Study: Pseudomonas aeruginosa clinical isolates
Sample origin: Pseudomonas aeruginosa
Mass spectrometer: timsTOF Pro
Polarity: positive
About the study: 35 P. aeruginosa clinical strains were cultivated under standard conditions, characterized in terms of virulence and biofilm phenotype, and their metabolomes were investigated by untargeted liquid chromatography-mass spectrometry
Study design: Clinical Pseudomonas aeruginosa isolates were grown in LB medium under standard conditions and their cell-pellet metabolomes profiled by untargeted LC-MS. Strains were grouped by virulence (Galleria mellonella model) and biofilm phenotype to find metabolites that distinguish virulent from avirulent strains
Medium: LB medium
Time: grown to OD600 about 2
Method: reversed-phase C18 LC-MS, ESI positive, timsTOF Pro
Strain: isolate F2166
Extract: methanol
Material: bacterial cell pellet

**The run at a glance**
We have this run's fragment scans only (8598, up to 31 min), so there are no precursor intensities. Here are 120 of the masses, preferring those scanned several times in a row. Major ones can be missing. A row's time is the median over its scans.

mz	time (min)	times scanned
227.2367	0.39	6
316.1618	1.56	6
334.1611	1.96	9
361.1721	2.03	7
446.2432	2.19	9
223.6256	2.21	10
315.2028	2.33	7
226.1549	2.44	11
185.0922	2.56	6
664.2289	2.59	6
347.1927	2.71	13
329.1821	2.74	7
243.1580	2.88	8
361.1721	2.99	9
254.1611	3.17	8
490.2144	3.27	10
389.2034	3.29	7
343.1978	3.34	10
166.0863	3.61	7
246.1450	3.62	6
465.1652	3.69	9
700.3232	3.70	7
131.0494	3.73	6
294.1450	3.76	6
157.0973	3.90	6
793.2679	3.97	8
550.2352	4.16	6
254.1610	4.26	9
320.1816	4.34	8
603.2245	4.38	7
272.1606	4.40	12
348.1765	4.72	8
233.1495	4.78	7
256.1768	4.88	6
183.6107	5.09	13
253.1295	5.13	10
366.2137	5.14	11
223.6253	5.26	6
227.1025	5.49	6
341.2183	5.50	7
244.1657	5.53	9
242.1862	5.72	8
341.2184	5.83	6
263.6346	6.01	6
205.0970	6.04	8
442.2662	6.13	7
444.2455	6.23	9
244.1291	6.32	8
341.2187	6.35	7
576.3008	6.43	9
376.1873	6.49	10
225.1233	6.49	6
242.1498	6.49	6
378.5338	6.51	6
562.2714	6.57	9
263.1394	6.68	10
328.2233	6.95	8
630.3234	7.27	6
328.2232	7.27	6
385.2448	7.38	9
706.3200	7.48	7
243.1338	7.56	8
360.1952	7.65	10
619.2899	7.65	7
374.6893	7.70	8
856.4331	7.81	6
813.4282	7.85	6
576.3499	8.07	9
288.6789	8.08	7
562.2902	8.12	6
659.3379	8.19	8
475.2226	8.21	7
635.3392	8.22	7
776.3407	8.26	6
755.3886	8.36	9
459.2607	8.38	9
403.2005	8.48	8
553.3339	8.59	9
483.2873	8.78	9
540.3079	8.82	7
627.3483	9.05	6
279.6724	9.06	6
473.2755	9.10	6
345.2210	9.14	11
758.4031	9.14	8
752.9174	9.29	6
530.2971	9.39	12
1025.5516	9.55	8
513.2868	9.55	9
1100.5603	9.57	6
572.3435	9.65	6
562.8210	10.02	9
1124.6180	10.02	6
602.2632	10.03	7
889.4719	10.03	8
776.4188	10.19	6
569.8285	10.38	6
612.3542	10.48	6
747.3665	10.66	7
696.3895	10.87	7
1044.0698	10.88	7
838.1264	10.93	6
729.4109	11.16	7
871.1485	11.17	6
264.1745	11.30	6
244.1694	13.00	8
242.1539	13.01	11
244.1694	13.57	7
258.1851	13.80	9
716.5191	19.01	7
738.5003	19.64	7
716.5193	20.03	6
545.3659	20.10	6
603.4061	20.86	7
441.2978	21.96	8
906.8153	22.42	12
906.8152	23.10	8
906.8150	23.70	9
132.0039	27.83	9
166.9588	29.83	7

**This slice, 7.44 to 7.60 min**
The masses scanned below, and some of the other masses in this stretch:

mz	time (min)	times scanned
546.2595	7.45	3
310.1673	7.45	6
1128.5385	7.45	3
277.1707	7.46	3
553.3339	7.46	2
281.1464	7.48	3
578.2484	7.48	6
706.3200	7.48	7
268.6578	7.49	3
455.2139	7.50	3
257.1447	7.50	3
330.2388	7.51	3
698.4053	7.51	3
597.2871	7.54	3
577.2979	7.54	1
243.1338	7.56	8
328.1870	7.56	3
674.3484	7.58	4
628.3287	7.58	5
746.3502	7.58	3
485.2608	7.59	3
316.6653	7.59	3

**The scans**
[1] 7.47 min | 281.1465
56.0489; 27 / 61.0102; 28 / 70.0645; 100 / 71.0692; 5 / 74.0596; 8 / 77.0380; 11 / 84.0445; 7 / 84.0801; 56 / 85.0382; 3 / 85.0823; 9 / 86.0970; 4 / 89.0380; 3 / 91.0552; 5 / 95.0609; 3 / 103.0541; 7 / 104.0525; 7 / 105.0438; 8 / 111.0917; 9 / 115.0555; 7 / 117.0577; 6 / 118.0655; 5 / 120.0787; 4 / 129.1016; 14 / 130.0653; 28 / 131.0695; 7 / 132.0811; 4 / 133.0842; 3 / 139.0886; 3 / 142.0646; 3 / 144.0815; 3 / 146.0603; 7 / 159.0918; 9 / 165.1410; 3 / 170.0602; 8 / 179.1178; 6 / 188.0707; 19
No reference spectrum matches. No confident formula. Small ions: 111.0917 C6H11N2+, 84.0801 C5H10N+, 84.0445 C4H6NO+, 77.0380 C6H5+, 74.0596 C3H8NO+, 70.0645 C4H8N+, 56.0489 C3H6N+. Commonly read as 84.0801 (lysine or pipecolate immonium), 70.0645 (proline immonium), though other structures fit.

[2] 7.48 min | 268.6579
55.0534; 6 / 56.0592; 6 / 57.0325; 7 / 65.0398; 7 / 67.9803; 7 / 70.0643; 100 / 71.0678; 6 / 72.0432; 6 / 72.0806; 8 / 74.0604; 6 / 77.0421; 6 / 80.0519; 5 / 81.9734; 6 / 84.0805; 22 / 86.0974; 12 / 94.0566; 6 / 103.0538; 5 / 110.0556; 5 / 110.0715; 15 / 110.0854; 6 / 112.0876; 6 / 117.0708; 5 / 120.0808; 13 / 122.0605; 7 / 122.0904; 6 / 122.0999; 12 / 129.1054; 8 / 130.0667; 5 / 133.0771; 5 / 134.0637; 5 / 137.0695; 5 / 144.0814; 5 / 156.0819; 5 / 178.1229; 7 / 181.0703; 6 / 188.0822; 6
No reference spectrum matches. No confident formula.

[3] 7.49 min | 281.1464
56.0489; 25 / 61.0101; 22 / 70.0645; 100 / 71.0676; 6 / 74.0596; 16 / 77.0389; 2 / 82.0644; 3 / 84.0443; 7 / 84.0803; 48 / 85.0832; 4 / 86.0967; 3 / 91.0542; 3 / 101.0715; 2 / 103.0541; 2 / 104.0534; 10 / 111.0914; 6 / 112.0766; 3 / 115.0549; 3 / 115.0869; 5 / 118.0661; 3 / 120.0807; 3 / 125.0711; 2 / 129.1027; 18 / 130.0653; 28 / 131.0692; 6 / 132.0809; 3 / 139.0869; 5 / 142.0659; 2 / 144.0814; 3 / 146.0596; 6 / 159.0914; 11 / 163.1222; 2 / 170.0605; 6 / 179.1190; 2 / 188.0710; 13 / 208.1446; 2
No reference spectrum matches. No confident formula. Small ions: 139.0869 C7H11N2O+, 129.1027 C6H13N2O+, 111.0914 C6H11N2+, 84.0803 C5H10N+, 84.0443 C4H6NO+, 74.0596 C3H8NO+, 70.0645 C4H8N+, 56.0489 C3H6N+. Commonly read as 84.0803 (lysine or pipecolate immonium), 70.0645 (proline immonium), though other structures fit.

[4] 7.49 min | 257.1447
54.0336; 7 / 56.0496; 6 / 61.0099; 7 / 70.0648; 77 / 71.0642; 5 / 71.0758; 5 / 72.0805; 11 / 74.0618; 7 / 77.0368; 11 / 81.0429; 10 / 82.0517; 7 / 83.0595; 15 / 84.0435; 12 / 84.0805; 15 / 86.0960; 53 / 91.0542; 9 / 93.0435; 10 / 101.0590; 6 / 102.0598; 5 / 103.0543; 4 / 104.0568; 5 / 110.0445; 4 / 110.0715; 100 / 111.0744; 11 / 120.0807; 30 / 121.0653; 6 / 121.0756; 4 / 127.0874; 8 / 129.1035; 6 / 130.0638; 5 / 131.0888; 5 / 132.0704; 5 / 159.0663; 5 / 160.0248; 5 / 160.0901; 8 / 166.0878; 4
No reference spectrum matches. No confident formula. Small ions: 127.0874 C6H11N2O+, 120.0807 C8H10N+, 110.0715 C5H8N3+, 86.0960 C5H12N+, 84.0805 C5H10N+, 72.0805 C4H10N+, 70.0648 C4H8N+, 56.0496 C3H6N+, 54.0336 C3H4N+. Commonly read as 120.0807 (phenylalanine immonium), 110.0715 (histidine immonium), 86.0960 (leucine or isoleucine immonium), though other structures fit.

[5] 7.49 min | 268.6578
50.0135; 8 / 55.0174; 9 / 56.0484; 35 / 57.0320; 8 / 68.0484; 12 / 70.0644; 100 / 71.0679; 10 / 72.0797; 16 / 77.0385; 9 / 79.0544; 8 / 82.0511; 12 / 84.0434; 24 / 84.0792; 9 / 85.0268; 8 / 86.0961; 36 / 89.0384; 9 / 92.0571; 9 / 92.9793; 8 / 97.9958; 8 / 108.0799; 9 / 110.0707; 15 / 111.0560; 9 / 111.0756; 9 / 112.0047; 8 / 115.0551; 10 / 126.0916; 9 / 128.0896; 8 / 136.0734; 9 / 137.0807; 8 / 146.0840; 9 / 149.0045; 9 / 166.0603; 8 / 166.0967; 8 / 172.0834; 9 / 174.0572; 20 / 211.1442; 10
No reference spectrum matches. No confident formula. Small ions: 55.0174 C3H3O+.

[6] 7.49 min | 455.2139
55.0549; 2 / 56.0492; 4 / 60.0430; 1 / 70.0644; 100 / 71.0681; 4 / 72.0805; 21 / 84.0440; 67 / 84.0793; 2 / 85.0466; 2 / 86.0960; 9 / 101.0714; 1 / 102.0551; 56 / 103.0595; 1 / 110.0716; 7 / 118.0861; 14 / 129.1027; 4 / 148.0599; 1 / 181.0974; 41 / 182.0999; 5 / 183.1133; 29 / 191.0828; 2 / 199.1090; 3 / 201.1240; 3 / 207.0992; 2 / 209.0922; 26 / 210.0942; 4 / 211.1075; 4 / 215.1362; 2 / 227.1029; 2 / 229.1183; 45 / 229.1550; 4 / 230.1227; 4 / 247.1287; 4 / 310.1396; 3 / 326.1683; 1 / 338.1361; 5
C20H31N4O8+; most likely C20H30N4O8 as [M+H]+. No structure assigned. (p = 0.86). Likely class: Polypeptides.
Chance of each structure for C20H32N4O9 [M+H-H2O]+:
CC(C)C(NC(=O)C(CCC(=O)O)NC(=O)C1CCCN1C(=O)C(N)CCC(=O)O)C(=O)O (in silico) 0.10
other 0.90
Peaks:
m/z 70.0644 C4H8N+
m/z 72.0805 C4H10N+
m/z 84.0440 C4H6NO+
m/z 86.0960 C5H12N+
m/z 102.0551 C4H8NO2+
m/z 110.0716 C5H8N3+
m/z 118.0861 C5H12NO2+
m/z 129.1027 C6H13N2O+
m/z 181.0974 C9H13N2O2+
m/z 183.1133 C9H15N2O2+
m/z 209.0922 C10H13N2O3+
m/z 229.1183 C10H17N2O4+

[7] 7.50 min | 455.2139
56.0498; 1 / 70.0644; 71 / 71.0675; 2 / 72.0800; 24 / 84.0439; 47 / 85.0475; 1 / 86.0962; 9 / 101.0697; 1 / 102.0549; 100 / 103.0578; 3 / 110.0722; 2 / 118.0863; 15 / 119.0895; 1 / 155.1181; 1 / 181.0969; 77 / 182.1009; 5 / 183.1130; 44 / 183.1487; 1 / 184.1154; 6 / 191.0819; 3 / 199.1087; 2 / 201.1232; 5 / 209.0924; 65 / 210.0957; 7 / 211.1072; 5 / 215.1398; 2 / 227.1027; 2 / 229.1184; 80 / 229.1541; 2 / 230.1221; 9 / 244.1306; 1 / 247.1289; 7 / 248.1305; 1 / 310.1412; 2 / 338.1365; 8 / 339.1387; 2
C20H31N4O8+; most likely C20H30N4O8 as [M+H]+. No structure assigned. (p = 0.87). Likely class: Polypeptides.
Chance of each structure for C20H32N4O9 [M+H-H2O]+:
CC(C)C(NC(=O)C(CCC(=O)O)NC(=O)C1CCCN1C(=O)C(N)CCC(=O)O)C(=O)O (in silico) 0.10
other 0.90
Peaks:
m/z 70.0644 C4H8N+
m/z 72.0800 C4H10N+
m/z 84.0439 C4H6NO+
m/z 86.0962 C5H12N+
m/z 102.0549 C4H8NO2+
m/z 118.0863 C5H12NO2+
m/z 181.0969 C9H13N2O2+
m/z 183.1130 C9H15N2O2+
m/z 201.1232 C9H17N2O3+
m/z 209.0924 C10H13N2O3+
m/z 211.1072 C10H15N2O3+
m/z 229.1184 C10H17N2O4+
m/z 247.1289 C10H19N2O5+

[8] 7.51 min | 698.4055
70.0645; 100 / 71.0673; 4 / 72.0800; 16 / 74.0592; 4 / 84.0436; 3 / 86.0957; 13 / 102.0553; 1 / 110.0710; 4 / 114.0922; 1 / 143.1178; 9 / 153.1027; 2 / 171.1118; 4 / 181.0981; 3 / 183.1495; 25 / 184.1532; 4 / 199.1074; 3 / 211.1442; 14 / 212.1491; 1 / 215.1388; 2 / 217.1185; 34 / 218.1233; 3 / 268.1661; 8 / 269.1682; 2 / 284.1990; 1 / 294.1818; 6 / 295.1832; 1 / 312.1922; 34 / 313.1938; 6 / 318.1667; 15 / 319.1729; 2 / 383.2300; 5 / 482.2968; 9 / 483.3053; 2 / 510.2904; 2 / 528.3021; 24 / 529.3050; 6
C32H56N7O10+; most likely C32H55N7O10 as [M+H]+. No structure assigned. (p = 0.82).
Peaks:
m/z 70.0645 C4H8N+
m/z 72.0800 C4H10N+
m/z 86.0957 C5H12N+
m/z 110.0710 C5H8N3+
m/z 143.1178 C7H15N2O+
m/z 183.1495 C10H19N2O+
m/z 211.1442 C11H19N2O2+
m/z 217.1185 C9H17N2O4+
m/z 268.1661 C13H22N3O3+
m/z 294.1818 C15H24N3O3+
m/z 383.2300 C18H31N4O5+
m/z 528.3021 C24H42N5O8+ loss of C8H14N2O2

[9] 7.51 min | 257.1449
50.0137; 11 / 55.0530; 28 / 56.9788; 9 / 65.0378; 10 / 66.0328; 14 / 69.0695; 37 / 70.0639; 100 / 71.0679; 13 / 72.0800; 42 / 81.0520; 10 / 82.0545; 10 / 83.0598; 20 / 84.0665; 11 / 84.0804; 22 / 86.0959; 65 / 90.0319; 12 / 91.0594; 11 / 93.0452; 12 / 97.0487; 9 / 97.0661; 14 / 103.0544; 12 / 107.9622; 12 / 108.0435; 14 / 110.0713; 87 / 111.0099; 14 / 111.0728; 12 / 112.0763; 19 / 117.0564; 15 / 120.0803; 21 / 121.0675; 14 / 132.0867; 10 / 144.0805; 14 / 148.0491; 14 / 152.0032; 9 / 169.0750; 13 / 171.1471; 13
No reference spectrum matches. No confident formula. Small ions: 112.0763 C6H10NO+, 110.0713 C5H8N3+, 93.0452 C5H5N2+, 86.0959 C5H12N+, 84.0804 C5H10N+, 69.0695 C5H9+. Commonly read as 110.0713 (histidine immonium), 86.0959 (leucine or isoleucine immonium), 84.0804 (lysine or pipecolate immonium), though other structures fit.

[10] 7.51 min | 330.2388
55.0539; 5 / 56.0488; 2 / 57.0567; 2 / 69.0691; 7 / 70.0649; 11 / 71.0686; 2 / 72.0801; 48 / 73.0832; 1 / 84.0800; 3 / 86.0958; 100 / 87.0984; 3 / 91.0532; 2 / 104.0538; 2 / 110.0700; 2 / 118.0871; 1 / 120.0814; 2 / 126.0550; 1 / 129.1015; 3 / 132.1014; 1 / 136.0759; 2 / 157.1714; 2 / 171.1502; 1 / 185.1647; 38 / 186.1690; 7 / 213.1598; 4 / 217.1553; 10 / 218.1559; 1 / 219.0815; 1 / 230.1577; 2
C16H32N3O4+; most likely C16H31N3O4 as [M+H]+. No structure assigned. (p = 0.99).
Chance of each structure for C16H31N3O4 [M+H]+:
Leu-Val-Val, CC(C)CC(N)C(=O)NC(C(=O)NC(C(=O)O)C(C)C)C(C)C 0.11
Ile-Val-Val, CCC(C)C(N)C(=O)NC(C(=O)NC(C(=O)O)C(C)C)C(C)C 0.05
Val-Ile-Val, CCC(C)C(NC(=O)C(N)C(C)C)C(=O)NC(C(=O)O)C(C)C 0.05
Val-Leu-Val, CC(C)CC(NC(=O)C(N)C(C)C)C(=O)NC(C(=O)O)C(C)C 0.03
other 0.76
Peaks:
m/z 55.0539 C4H7+
m/z 69.0691 C5H9+
m/z 70.0649 C4H8N+
m/z 72.0801 C4H10N+
m/z 86.0958 C5H12N+
m/z 185.1647 C10H21N2O+ loss of C6H11NO3
m/z 213.1598 C11H21N2O2+ loss of C5H11NO2
m/z 217.1553 C10H21N2O3+ loss of C6H11NO

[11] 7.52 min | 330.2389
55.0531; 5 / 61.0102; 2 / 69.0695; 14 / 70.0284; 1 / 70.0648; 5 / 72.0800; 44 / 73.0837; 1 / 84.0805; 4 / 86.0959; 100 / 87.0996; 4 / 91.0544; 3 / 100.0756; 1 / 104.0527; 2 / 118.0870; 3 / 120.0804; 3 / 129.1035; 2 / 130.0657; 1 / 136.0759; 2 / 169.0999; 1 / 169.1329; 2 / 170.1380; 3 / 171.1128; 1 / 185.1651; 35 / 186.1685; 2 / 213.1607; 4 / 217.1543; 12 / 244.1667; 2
C16H32N3O4+; most likely C16H31N3O4 as [M+H]+. No structure assigned. (p = 0.98).
Chance of each structure for C16H31N3O4 [M+H]+:
Leu-Val-Val, CC(C)CC(N)C(=O)NC(C(=O)NC(C(=O)O)C(C)C)C(C)C 0.11
Ile-Val-Val, CCC(C)C(N)C(=O)NC(C(=O)NC(C(=O)O)C(C)C)C(C)C 0.05
Val-Ile-Val, CCC(C)C(NC(=O)C(N)C(C)C)C(=O)NC(C(=O)O)C(C)C 0.05
Val-Leu-Val, CC(C)CC(NC(=O)C(N)C(C)C)C(=O)NC(C(=O)O)C(C)C 0.03
other 0.76
Peaks:
m/z 69.0695 C5H9+
m/z 70.0648 C4H8N+
m/z 72.0800 C4H10N+
m/z 86.0959 C5H12N+
m/z 185.1651 C10H21N2O+ loss of C6H11NO3
m/z 213.1607 C11H21N2O2+ loss of C5H11NO2
m/z 217.1543 C10H21N2O3+ loss of C6H11NO

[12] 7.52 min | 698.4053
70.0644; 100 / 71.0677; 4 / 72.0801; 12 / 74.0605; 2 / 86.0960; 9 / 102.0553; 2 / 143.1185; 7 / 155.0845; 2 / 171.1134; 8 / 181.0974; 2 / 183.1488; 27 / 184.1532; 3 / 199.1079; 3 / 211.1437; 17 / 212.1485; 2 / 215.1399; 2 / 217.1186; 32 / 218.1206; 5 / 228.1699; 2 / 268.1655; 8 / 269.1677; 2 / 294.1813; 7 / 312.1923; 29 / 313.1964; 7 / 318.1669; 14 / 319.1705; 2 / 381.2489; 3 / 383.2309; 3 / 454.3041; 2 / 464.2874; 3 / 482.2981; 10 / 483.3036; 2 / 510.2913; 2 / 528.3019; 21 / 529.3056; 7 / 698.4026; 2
C32H56N7O10+; most likely C32H55N7O10 as [M+H]+. No structure assigned. (p = 0.82).
Peaks:
m/z 70.0644 C4H8N+
m/z 72.0801 C4H10N+
m/z 86.0960 C5H12N+
m/z 143.1185 C7H15N2O+
m/z 171.1134 C8H15N2O2+
m/z 183.1488 C10H19N2O+
m/z 211.1437 C11H19N2O2+
m/z 217.1186 C9H17N2O4+
m/z 268.1655 C13H22N3O3+
m/z 294.1813 C15H24N3O3+
m/z 528.3019 C24H42N5O8+ loss of C8H14N2O2
m/z 698.4026 precursor

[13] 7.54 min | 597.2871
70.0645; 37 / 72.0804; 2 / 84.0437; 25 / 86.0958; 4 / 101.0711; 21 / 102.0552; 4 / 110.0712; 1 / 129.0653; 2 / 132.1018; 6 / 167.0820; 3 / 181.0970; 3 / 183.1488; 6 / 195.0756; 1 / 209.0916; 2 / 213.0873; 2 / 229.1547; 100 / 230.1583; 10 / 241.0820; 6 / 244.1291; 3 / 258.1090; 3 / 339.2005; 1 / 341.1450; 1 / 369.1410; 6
C26H41N6O10+; most likely C26H40N6O10 as [M+H]+. No structure assigned. (p = 0.82).
Peaks:
m/z 70.0645 C4H8N+
m/z 84.0437 C4H6NO+
m/z 86.0958 C5H12N+
m/z 101.0711 C4H9N2O+
m/z 132.1018 C6H14NO2+
m/z 183.1488 C10H19N2O+
m/z 229.1547 C11H21N2O3+
m/z 241.0820 C10H13N2O5+
m/z 369.1410 C15H21N4O7+

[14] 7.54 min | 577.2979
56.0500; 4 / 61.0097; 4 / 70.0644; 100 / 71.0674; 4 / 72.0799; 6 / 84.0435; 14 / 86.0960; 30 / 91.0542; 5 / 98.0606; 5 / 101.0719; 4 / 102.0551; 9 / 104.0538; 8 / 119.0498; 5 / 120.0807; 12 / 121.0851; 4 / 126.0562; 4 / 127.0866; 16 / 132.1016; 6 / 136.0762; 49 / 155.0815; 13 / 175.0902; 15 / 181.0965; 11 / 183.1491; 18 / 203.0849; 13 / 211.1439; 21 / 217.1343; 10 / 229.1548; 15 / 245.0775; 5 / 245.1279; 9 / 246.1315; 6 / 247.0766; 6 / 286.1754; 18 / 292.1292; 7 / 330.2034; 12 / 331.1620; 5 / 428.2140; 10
C27H41N6O8+; most likely C27H40N6O8 as [M+H]+. No structure assigned. (p = 0.98).
Peaks:
m/z 70.0644 C4H8N+
m/z 72.0799 C4H10N+
m/z 86.0960 C5H12N+
m/z 91.0542 C7H7+
m/z 98.0606 C5H8NO+
m/z 101.0719 C4H9N2O+
m/z 102.0551 C4H8NO2+
m/z 119.0498 C8H7O+
m/z 120.0807 C8H10N+
m/z 127.0866 C6H11N2O+
m/z 132.1016 C6H14NO2+
m/z 136.0762 C8H10NO+
m/z 155.0815 C7H11N2O2+
m/z 181.0965 C9H13N2O2+
m/z 183.1491 C10H19N2O+
m/z 203.0849 C16H11+
m/z 211.1439 C11H19N2O2+
m/z 217.1343 C13H17N2O+
m/z 229.1548 C11H21N2O3+
m/z 245.1279 C14H17N2O2+
m/z 247.0766 C17H11O2+
m/z 286.1754 C13H24N3O4+
m/z 292.1292 C14H18N3O4+
m/z 330.2034 C15H28N3O5+
m/z 331.1620 C13H23N4O6+
m/z 428.2140 C18H30N5O7+ loss of C9H11NO

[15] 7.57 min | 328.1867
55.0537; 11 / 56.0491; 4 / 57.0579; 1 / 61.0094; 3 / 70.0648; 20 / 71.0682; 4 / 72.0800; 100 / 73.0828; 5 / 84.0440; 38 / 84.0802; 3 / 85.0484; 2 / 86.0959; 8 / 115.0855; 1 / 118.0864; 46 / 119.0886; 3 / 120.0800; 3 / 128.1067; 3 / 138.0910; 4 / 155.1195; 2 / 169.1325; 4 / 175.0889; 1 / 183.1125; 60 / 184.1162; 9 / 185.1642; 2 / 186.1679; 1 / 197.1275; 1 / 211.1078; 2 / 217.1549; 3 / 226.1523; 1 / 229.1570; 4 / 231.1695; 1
C15H26N3O5+; most likely C15H25N3O5 as [M+H]+. No structure assigned. (p = 0.90).
Chance of each structure:
CC(C)C(NC(=O)C(NC(=O)C1CCC(=O)N1)C(C)C)C(=O)O as [M+H]+ (in silico) 0.19
Glu-Val-Val, CC(C)C(NC(=O)C(NC(=O)C(N)CCC(=O)O)C(C)C)C(=O)O as [M+H-H2O]+ 0.11
other 0.70
Peaks:
m/z 55.0537 C4H7+
m/z 56.0491 C3H6N+
m/z 70.0648 C4H8N+
m/z 72.0800 C4H10N+
m/z 84.0440 C4H6NO+
m/z 86.0959 C5H12N+
m/z 118.0864 C5H12NO2+
m/z 138.0910 C8H12NO+ loss of C7H14N2O4
m/z 183.1125 C9H15N2O2+ loss of C6H11NO3

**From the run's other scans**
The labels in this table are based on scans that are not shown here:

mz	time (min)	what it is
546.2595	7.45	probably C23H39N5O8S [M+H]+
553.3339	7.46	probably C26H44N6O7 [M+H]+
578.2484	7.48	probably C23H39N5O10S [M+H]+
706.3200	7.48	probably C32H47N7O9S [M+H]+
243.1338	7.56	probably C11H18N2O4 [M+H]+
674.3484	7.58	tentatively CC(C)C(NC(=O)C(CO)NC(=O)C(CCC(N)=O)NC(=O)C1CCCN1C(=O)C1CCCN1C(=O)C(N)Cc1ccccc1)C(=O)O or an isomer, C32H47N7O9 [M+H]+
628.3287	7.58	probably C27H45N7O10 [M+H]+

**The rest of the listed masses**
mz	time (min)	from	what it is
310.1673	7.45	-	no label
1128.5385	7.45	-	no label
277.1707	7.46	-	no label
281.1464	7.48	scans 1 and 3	no label
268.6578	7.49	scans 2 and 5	no label
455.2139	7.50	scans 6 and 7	probably C20H30N4O8 [M+H]+
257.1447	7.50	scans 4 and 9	no label
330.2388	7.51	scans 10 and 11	probably C16H31N3O4 [M+H]+
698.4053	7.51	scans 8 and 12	probably C32H55N7O10 [M+H]+
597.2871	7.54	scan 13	probably C26H40N6O10 [M+H]+
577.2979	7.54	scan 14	probably C27H40N6O8 [M+H]+
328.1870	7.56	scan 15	probably C15H25N3O5 [M+H]+
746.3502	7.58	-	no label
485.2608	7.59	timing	probably [2M+H]+ of the molecule that gives 243.1338 (C11H18N2O4)
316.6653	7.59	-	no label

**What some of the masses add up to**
- At 7.56 min, 2 masses probably come from one molecule, C11H18N2O4: 243.1338 [M+H]+ and 485.2608 [2M+H]+.